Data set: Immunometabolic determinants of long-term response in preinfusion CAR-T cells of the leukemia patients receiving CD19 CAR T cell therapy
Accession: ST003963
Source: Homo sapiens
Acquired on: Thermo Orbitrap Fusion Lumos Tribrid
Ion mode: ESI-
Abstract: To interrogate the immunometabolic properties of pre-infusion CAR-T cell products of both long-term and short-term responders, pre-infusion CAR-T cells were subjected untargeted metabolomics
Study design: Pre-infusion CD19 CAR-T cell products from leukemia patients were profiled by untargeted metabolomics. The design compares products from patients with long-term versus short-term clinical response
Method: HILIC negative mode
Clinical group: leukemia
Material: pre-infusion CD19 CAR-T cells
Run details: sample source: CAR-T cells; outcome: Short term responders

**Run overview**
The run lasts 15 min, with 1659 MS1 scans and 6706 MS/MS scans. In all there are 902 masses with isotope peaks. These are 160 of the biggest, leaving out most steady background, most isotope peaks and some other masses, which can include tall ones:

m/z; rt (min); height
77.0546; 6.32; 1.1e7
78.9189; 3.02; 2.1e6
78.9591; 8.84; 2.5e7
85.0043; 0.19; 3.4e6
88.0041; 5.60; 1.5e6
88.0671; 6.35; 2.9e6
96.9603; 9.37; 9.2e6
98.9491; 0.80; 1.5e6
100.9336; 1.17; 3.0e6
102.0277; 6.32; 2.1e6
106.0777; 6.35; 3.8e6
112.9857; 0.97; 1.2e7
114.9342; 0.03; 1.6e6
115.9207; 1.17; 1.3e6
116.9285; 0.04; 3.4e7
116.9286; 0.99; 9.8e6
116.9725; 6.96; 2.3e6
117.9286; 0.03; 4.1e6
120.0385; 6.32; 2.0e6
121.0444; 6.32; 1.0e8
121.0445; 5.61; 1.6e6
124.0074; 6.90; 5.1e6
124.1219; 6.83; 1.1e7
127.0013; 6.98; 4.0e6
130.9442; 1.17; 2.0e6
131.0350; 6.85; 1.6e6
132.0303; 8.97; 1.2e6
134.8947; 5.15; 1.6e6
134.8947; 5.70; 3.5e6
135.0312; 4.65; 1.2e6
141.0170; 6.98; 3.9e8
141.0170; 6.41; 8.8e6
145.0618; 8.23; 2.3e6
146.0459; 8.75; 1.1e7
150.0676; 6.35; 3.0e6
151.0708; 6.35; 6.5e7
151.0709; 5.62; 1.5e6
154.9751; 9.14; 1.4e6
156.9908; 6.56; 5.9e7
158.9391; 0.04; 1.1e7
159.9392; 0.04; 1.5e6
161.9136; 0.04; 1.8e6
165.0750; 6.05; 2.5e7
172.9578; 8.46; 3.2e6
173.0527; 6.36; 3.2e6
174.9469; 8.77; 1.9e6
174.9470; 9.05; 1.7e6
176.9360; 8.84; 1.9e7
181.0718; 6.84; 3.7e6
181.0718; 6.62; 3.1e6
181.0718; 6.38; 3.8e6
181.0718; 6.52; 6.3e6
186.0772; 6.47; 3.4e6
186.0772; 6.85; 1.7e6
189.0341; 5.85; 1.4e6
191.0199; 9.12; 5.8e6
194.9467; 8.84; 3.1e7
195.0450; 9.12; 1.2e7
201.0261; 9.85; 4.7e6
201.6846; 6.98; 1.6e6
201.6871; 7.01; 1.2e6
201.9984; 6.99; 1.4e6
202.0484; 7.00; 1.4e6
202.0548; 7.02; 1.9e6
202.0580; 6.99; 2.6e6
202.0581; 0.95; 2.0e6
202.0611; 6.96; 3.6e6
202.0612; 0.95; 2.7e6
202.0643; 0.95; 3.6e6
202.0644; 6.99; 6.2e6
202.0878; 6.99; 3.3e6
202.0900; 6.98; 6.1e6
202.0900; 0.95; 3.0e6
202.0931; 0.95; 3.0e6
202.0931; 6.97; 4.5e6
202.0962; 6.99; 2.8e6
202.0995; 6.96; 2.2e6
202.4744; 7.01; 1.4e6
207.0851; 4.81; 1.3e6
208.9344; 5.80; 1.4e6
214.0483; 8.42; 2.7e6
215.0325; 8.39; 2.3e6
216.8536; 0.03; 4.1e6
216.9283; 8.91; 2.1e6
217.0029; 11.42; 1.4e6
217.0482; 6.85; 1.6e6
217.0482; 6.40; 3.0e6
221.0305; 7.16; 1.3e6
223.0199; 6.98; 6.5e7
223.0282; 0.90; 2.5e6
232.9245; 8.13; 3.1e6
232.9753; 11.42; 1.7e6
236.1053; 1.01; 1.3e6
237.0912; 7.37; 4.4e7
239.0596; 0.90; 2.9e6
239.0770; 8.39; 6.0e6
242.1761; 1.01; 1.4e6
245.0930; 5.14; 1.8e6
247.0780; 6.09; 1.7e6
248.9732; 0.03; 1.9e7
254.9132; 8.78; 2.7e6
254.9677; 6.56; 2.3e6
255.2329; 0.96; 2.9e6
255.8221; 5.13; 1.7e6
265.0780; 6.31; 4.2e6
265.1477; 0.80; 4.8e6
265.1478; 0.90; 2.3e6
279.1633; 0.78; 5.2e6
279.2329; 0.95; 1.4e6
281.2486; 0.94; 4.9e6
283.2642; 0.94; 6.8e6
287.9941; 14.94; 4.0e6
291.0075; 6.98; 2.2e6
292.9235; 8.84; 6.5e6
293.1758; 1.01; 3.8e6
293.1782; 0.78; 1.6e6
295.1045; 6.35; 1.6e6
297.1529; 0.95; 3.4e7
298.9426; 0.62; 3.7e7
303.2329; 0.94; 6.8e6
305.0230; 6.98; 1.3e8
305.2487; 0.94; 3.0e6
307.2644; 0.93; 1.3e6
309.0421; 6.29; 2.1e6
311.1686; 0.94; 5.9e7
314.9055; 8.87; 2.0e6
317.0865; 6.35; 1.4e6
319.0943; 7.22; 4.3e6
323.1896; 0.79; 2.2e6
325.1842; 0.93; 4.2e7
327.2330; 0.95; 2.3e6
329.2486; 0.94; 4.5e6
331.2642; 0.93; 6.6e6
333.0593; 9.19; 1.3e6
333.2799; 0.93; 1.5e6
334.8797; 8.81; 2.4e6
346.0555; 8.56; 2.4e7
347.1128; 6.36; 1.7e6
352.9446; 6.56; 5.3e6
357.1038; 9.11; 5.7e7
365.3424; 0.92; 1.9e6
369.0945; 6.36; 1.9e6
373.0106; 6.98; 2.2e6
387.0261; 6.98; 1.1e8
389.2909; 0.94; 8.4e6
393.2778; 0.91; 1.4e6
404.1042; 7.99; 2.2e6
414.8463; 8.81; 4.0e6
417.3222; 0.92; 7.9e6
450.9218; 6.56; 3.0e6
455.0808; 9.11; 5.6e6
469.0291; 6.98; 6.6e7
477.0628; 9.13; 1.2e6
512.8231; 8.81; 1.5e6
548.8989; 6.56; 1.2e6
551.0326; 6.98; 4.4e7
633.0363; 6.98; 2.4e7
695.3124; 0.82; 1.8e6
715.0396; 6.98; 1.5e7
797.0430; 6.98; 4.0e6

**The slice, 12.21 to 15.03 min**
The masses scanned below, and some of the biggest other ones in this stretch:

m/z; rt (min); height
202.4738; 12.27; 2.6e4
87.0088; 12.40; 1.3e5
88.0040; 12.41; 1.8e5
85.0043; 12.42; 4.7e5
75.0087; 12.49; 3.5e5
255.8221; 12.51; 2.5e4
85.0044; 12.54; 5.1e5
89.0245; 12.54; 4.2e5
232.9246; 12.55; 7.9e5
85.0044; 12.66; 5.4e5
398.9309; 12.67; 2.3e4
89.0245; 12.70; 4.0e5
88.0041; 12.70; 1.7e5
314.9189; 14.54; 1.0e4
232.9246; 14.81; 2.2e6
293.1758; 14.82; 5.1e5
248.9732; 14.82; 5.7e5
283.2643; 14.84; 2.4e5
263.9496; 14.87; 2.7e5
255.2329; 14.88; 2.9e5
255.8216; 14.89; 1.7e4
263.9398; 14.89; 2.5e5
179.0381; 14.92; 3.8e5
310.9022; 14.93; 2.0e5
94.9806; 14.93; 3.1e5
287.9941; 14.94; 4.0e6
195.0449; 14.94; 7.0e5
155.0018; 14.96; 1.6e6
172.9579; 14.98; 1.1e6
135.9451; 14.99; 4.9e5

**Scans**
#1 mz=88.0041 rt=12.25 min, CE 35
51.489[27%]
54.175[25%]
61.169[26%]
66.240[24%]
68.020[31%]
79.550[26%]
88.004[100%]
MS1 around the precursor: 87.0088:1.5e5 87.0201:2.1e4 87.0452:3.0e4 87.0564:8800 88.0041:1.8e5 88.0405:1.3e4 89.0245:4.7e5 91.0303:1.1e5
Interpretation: Ion formula C2H2NO3-; adduct and structure open. This scan alone may not settle the call. Some main peaks are unassigned, so the spectrum may be mixed.

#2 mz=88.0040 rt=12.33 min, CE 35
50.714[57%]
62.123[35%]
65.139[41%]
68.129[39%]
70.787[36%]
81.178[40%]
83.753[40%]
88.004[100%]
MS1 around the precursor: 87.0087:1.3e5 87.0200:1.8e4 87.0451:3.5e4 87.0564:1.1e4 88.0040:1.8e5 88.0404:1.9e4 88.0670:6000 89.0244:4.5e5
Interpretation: Ion formula C2H2NO3-; adduct and structure open. This scan alone may not settle the call. Some main peaks are unassigned, so the spectrum may be mixed.

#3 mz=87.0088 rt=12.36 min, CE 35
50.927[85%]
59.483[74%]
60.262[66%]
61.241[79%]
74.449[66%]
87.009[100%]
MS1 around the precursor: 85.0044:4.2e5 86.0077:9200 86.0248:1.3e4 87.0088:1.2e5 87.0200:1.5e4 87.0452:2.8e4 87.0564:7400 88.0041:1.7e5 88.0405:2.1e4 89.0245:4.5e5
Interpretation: Ion formula C3H3O3-; adduct and structure open. This scan alone may not settle the call. Some main peaks are unassigned, so the spectrum may be mixed.

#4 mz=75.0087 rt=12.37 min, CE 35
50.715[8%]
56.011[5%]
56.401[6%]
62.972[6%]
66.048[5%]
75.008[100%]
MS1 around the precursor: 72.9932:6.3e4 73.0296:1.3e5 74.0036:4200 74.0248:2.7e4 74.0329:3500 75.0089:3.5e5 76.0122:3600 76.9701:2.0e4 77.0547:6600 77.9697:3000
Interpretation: Best ion formula, uncertain: C2H3O3-.

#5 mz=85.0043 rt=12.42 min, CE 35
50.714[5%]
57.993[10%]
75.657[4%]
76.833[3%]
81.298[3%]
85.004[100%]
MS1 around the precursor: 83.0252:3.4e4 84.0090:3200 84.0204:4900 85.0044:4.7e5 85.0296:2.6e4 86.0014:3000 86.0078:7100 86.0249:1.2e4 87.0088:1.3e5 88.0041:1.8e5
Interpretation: Ion formula C2HN2O2-; adduct and structure open. This scan alone may not settle the call.

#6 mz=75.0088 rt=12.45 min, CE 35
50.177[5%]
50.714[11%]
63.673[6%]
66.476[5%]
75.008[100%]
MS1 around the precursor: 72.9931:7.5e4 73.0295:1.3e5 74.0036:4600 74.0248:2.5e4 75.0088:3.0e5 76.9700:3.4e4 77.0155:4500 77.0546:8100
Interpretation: Ion formula C2H3O3-; adduct and structure open. This scan alone may not settle the call.

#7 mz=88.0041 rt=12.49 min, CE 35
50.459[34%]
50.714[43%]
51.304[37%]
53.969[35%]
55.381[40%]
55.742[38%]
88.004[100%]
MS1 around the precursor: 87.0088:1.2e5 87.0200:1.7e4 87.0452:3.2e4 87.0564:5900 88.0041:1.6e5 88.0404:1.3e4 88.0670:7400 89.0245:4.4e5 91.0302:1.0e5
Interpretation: Best ion formula, uncertain: C2H2NO3-. This scan alone may not settle the call. Some main peaks are unassigned, so the spectrum may be mixed.

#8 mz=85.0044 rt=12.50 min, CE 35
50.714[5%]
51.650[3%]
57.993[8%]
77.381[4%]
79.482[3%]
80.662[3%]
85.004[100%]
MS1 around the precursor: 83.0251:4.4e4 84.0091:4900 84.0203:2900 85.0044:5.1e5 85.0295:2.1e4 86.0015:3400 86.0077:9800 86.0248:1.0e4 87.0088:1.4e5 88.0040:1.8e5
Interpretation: Ion formula C2HN2O2-; adduct and structure open. This scan alone may not settle the call.

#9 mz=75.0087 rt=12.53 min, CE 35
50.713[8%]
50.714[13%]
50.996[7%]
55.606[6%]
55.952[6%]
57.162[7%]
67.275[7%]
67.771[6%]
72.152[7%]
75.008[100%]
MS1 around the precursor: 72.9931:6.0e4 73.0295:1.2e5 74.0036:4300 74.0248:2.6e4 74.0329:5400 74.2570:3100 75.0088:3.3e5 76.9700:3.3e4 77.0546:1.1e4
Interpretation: Ion formula C2H3O3-; adduct and structure open. This scan alone may not settle the call.

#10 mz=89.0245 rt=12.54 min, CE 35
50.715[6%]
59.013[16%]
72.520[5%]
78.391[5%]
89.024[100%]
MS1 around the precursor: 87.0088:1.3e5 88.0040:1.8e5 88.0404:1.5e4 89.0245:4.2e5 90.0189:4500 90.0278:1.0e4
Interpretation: Ion formula C3H5O3-; adduct and structure open. This scan alone may not settle the call.

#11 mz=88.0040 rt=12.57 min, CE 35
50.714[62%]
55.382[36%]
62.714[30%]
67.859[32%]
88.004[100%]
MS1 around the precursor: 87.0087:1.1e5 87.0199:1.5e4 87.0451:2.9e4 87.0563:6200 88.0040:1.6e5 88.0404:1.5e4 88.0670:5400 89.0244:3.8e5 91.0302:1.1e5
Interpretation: Best ion formula, uncertain: C2H2NO3-. This scan alone may not settle the call. Some main peaks are unassigned, so the spectrum may be mixed.

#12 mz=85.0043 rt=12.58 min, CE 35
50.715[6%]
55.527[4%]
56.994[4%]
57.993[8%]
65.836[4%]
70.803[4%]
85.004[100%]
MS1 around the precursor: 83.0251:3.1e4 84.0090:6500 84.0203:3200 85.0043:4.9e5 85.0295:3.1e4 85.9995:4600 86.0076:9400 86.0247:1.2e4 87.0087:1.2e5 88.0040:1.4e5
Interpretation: Likely formula C2H2N2O2 ([M-H]-, ion C2HN2O2-).

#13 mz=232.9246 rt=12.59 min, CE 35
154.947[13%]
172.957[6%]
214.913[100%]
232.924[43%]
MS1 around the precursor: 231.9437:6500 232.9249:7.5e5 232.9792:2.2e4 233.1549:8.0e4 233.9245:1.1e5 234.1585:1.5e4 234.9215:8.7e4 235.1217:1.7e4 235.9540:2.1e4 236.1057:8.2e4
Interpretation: Reads as inorganic or metal-containing ion.

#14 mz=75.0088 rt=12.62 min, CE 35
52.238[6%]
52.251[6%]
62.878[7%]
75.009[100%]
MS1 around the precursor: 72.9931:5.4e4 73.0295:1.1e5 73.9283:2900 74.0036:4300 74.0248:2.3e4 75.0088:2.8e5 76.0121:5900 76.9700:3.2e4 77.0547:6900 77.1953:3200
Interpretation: Ion formula C2H3O3-; adduct and structure open. This scan alone may not settle the call.

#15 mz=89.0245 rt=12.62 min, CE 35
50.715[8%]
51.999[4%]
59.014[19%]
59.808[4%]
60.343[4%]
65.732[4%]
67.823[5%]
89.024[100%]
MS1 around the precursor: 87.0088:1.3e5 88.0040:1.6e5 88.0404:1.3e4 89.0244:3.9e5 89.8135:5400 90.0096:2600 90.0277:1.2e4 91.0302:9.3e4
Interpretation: Ion formula C3H5O3-; adduct and structure open. This scan alone may not settle the call.

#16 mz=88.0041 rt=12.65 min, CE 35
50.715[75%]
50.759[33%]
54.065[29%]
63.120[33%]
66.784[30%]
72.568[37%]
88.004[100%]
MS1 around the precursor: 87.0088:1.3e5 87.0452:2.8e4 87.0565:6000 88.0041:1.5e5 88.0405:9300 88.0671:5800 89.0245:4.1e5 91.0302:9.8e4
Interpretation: Ion formula C2H2NO3-; adduct and structure open. This scan alone may not settle the call. Some main peaks are unassigned, so the spectrum may be mixed.

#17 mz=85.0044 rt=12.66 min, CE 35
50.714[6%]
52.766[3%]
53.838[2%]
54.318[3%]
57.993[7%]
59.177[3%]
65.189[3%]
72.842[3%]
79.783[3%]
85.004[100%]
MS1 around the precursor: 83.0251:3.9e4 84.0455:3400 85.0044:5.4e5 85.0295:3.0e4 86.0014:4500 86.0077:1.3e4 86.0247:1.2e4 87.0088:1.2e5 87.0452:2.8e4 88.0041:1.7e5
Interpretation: Ion formula C2HN2O2-; adduct and structure open. This scan alone may not settle the call.

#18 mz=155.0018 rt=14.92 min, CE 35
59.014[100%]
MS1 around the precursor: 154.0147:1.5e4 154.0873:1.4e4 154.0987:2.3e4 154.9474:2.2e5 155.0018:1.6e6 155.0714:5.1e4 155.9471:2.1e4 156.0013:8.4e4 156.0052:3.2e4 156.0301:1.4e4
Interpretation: Best ion formula, uncertain: C3H7O5S-. The call may need more than this one scan.
Peak assignments: 59.014 = C2H3O2- (CH4O3S lost)
Structure candidates for C3H8O5S [M-H]-, most likely first: LLQ, O=S(=O)(O)CC(O)CO (0.45); 2,2-dihydroxypropane-1-sulfonic acid, CC(O)(O)CS(=O)(=O)O (0.03); none of these (0.52)

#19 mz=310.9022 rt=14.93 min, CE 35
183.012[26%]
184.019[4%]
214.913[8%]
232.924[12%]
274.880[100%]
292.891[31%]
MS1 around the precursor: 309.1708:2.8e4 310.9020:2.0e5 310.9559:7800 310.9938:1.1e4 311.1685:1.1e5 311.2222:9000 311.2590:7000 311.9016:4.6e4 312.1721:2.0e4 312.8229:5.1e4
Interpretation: Precursor loses H2O to 292.891, 2 H2O to 274.880.

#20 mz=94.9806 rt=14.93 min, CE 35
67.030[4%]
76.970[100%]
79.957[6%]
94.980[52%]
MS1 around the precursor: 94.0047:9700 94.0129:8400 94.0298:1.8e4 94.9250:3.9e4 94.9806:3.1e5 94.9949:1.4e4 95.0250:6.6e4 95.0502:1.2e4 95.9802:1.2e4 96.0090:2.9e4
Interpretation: Reads as inorganic or metal-containing ion.

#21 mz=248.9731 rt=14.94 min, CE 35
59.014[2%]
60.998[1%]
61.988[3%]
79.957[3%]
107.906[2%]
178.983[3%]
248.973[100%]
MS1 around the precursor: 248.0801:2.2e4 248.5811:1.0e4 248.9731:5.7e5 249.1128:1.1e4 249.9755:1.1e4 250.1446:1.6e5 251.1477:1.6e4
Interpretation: Reads as inorganic or metal-containing ion. This scan alone may not settle the call.

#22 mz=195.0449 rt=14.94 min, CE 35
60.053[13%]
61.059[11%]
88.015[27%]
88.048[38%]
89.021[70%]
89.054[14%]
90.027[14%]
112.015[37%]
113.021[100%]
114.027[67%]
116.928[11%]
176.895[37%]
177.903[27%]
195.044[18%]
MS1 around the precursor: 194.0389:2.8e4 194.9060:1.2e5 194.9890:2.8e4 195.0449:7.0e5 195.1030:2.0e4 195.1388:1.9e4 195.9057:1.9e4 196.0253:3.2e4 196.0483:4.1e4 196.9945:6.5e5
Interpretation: Best ion formula, uncertain: C5H11N2O4S-. The call may need more than this one scan. Some main peaks are unassigned, so the spectrum may be mixed.

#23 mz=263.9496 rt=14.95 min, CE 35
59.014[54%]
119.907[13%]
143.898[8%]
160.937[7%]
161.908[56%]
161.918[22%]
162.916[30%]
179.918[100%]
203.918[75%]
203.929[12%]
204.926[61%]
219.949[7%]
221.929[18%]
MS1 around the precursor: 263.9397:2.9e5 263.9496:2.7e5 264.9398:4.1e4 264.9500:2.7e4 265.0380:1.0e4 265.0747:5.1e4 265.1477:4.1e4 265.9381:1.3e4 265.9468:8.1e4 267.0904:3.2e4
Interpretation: Reads as inorganic or metal-containing ion. The spectrum may be mixed.

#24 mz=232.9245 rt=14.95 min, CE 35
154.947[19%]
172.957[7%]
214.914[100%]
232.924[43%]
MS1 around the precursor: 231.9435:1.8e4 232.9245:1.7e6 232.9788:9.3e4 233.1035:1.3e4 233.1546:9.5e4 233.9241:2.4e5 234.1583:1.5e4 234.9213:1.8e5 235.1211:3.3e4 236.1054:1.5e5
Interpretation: Reads as inorganic or metal-containing ion.

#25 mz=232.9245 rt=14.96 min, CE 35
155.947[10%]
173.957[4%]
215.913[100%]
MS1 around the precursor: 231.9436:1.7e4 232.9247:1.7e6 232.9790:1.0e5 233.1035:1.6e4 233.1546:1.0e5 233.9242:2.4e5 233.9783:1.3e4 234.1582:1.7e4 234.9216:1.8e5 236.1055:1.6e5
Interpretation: Reads as inorganic or metal-containing ion.

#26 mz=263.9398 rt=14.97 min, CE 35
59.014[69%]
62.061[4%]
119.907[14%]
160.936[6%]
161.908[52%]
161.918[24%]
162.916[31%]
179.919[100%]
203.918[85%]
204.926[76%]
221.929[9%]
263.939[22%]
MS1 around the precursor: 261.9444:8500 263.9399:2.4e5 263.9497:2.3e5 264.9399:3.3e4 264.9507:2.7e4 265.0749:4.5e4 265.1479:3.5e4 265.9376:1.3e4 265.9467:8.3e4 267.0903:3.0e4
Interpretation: Reads as inorganic or metal-containing ion.

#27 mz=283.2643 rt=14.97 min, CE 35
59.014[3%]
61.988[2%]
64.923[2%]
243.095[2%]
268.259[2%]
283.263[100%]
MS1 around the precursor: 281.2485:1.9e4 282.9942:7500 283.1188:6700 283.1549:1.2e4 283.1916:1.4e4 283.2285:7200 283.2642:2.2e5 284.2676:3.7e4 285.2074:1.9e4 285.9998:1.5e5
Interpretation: Ion formula C18H35O2-; adduct and structure open.

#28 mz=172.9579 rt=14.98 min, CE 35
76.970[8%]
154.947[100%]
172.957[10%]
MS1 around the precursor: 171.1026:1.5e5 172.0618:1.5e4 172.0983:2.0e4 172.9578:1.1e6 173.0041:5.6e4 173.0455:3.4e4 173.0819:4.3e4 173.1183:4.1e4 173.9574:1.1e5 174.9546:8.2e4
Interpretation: Reads as inorganic or metal-containing ion.

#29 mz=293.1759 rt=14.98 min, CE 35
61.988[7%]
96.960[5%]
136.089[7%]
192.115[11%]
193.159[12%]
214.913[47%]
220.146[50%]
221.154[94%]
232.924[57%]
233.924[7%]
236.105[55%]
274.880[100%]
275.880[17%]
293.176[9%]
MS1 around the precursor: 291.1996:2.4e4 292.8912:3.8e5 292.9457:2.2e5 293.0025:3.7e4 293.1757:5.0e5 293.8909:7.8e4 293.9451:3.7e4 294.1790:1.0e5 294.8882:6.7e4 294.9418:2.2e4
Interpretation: Likely formula C17H26O4 ([M-H]-, ion C17H25O4-). Likely class: Prenol lipids. The spectrum may be mixed.
Peak assignments: 192.115 = C12H16O2-•; 193.159 = C13H21O- (C4H4O3 lost); 220.146 = C14H20O2-•; 221.154 = C14H21O2- (C3H4O2 lost); 236.105 = C13H16O4-•; 293.176 = precursor
Structure candidates for C17H26O4 [M-H]-, most likely first: CC(C)(C)C1=CC(O)(CCC(=O)O)C=C(C(C)(C)C)C1=O (0.37); 2-(3,5-ditert-butyl-4-hydroxyphenoxy)propanoic acid, CC(Oc1cc(C(C)(C)C)c(O)c(C(C)(C)C)c1)C(=O)O (0.04); CCOC(=O)C1=CC(O)(C(C)(C)C)C(=O)C(C(C)(C)C)=C1 (0.03); none of these (0.56)

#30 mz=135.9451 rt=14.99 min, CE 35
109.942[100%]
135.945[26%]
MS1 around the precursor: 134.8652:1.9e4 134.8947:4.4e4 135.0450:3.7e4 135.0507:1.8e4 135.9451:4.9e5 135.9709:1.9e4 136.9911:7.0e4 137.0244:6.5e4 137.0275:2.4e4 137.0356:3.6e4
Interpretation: Reads as inorganic or metal-containing ion.

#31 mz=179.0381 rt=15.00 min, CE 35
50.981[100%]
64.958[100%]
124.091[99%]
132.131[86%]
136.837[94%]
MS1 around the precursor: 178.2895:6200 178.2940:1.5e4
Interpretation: Reads as inorganic or metal-containing ion.

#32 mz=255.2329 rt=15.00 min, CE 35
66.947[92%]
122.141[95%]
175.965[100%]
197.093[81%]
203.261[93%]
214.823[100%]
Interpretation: Best ion formula, uncertain: C16H31O2-. Some main peaks are unassigned, so the spectrum may be mixed.

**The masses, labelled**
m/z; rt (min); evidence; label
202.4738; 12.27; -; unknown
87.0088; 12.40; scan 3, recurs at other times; probably C3H3O3- (the spectrum may be mixed) (perhaps background, or a peak's tail)
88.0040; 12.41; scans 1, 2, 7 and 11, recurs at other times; probably C2H2NO3- (the spectrum may be mixed) (perhaps background, or a peak's tail)
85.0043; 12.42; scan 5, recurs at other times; probably C2HN2O2- (perhaps background, or a peak's tail)
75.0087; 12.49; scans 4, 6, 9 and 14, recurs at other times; tentatively C2H3O3- (perhaps background, or a peak's tail)
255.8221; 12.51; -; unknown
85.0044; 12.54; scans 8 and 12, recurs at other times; probably C2H2N2O2 [M-H]- (perhaps background, or a peak's tail)
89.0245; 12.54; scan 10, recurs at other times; probably C3H5O3- (perhaps background, or a peak's tail)
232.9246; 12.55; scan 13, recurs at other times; probably an inorganic or metal-containing ion (perhaps background, or a peak's tail)
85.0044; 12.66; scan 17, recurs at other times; probably C2HN2O2- (perhaps background, or a peak's tail)
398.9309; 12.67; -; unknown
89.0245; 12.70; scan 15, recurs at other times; probably C3H5O3- (perhaps background, or a peak's tail)
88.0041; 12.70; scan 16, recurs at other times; probably C2H2NO3- (the spectrum may be mixed) (perhaps background, or a peak's tail)
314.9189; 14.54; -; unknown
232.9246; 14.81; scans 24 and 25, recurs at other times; probably an inorganic or metal-containing ion (perhaps background, or a peak's tail)
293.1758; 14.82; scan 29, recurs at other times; probably C17H26O4 [M-H]- (the spectrum may be mixed) (perhaps background, or a peak's tail)
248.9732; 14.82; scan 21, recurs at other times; probably an inorganic or metal-containing ion (perhaps background, or a peak's tail)
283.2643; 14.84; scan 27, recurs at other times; probably C18H35O2- (perhaps background, or a peak's tail)
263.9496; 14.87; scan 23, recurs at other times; probably an inorganic or metal-containing ion (perhaps background, or a peak's tail)
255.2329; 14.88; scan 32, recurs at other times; tentatively C16H31O2- (the spectrum may be mixed) (perhaps background, or a peak's tail)
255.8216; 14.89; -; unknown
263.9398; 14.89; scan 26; probably an inorganic or metal-containing ion
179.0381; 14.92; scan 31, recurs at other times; probably an inorganic or metal-containing ion (perhaps background, or a peak's tail)
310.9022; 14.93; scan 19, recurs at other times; unknown (perhaps background, or a peak's tail)
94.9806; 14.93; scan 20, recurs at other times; probably an inorganic or metal-containing ion (perhaps background, or a peak's tail)
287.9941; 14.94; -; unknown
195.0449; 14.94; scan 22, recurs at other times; tentatively C5H11N2O4S- (the spectrum may be mixed) (perhaps background, or a peak's tail)
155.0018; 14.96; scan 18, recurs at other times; tentatively C3H7O5S- (perhaps background, or a peak's tail)
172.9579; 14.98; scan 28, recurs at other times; probably an inorganic or metal-containing ion (perhaps background, or a peak's tail)
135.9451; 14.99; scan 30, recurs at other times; probably an inorganic or metal-containing ion (perhaps background, or a peak's tail)